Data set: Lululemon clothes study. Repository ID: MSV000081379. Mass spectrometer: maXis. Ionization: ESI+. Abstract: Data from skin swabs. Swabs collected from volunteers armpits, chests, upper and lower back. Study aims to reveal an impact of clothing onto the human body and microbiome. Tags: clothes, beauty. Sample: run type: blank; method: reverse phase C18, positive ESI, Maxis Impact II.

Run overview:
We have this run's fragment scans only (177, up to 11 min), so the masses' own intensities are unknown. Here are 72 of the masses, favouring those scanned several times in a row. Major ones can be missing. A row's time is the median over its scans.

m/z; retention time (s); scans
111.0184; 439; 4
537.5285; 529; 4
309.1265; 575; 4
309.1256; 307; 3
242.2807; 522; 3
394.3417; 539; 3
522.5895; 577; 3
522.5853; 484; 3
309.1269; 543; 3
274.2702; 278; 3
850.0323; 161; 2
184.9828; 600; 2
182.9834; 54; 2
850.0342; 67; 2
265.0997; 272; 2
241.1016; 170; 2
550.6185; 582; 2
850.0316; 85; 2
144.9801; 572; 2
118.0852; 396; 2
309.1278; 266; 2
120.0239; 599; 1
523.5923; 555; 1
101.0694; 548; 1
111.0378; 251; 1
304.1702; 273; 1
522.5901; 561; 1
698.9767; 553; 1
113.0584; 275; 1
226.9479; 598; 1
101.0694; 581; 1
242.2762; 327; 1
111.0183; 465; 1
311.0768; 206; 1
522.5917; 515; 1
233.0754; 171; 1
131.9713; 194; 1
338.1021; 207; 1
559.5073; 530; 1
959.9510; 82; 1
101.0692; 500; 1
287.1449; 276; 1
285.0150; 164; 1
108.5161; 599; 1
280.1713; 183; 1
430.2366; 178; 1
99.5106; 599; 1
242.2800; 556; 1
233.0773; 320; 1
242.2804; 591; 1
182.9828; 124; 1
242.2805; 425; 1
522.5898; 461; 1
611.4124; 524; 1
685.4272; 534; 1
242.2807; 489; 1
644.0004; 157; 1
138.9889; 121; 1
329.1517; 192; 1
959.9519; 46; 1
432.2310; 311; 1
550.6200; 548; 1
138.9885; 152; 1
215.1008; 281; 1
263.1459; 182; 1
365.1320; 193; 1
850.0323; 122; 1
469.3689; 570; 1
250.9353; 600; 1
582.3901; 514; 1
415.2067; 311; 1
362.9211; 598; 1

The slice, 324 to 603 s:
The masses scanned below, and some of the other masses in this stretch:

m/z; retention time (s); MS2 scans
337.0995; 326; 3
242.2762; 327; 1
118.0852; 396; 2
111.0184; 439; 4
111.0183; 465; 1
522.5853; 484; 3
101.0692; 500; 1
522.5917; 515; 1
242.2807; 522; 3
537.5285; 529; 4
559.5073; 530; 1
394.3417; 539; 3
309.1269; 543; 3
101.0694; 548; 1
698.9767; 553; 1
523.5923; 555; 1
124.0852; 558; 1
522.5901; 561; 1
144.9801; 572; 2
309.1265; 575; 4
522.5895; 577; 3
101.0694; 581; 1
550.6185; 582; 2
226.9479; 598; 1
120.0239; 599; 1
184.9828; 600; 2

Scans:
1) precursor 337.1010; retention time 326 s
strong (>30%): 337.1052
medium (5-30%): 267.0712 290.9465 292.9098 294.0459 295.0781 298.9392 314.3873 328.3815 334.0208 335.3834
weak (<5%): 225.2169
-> Tentative composition C18H18NaO5+. This ion alone may not settle the call. Much of the strong signal is not assigned to this ion.

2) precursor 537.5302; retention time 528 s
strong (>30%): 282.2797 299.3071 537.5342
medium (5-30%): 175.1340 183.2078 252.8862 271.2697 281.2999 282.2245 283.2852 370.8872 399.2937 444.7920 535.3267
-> Composition C34H69N2O2+; not identified further. This scan alone may not settle the call.

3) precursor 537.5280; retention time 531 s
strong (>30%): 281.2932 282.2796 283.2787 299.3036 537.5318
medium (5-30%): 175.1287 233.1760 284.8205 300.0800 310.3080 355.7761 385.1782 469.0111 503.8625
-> Composition C34H69N2O2+; not identified further. This scan alone may not settle the call.

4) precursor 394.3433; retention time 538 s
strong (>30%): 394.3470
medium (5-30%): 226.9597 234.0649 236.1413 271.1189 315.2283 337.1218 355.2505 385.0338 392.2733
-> Tentative composition C28H44N+. This scan alone may not settle the call.

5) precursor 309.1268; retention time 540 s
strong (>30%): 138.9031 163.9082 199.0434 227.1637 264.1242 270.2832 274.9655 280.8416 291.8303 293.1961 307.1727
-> Tentative composition C14H22NaO6+. This ion alone may not settle the call. Much of the strong signal is not assigned to this ion.

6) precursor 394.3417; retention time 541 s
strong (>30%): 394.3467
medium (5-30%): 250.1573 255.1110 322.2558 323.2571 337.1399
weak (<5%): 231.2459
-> Tentative composition C28H44N+. This scan alone may not settle the call.

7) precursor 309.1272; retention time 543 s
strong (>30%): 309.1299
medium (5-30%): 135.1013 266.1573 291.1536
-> Tentative composition C14H22NaO6+. This ion alone may not settle the call.

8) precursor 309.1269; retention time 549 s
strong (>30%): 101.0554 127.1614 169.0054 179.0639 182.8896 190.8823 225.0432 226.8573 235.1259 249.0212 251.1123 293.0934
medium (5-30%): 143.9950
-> Tentative composition C14H22NaO6+. This ion alone may not settle the call. Much of the strong signal is not assigned to this ion.

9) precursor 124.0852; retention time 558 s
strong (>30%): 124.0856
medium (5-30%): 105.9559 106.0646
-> Tentative composition C6H10N3+. This scan alone may not settle the call.

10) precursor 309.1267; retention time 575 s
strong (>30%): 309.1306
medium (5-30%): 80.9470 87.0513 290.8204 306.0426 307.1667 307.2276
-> Tentative composition C14H22NaO6+. This ion alone may not settle the call.

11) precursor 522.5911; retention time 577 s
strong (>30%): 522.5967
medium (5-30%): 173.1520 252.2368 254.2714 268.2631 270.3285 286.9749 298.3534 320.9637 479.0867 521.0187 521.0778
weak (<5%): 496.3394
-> Tentative composition C36H76N+. This scan alone may not settle the call.

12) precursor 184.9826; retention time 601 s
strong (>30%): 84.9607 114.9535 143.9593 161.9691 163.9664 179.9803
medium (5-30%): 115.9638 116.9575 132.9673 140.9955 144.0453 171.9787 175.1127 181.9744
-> Reads as inorganic or metal-containing ion. This scan alone may not settle the call.

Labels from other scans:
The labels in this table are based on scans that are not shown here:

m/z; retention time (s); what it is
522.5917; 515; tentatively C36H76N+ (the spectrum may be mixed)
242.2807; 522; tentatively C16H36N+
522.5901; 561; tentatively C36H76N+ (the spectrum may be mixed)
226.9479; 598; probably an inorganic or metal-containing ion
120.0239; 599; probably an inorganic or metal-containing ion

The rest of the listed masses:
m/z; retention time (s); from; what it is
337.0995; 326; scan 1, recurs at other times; tentatively C18H18NaO5+ (the spectrum may be mixed) (perhaps background, or a peak's tail)
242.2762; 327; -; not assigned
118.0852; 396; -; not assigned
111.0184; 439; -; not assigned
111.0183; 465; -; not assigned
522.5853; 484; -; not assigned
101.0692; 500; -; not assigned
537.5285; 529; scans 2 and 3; probably C34H69N2O2+
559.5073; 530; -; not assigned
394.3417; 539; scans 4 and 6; tentatively C28H44N+
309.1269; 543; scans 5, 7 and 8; tentatively C14H22NaO6+ (the spectrum may be mixed)
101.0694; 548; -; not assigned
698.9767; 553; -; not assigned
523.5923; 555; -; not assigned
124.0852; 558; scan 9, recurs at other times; tentatively C6H10N3+ (perhaps background, or a peak's tail)
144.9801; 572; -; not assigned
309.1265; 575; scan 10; tentatively C14H22NaO6+
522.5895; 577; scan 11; tentatively C36H76N+
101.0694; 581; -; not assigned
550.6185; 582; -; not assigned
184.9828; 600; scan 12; probably an inorganic or metal-containing ion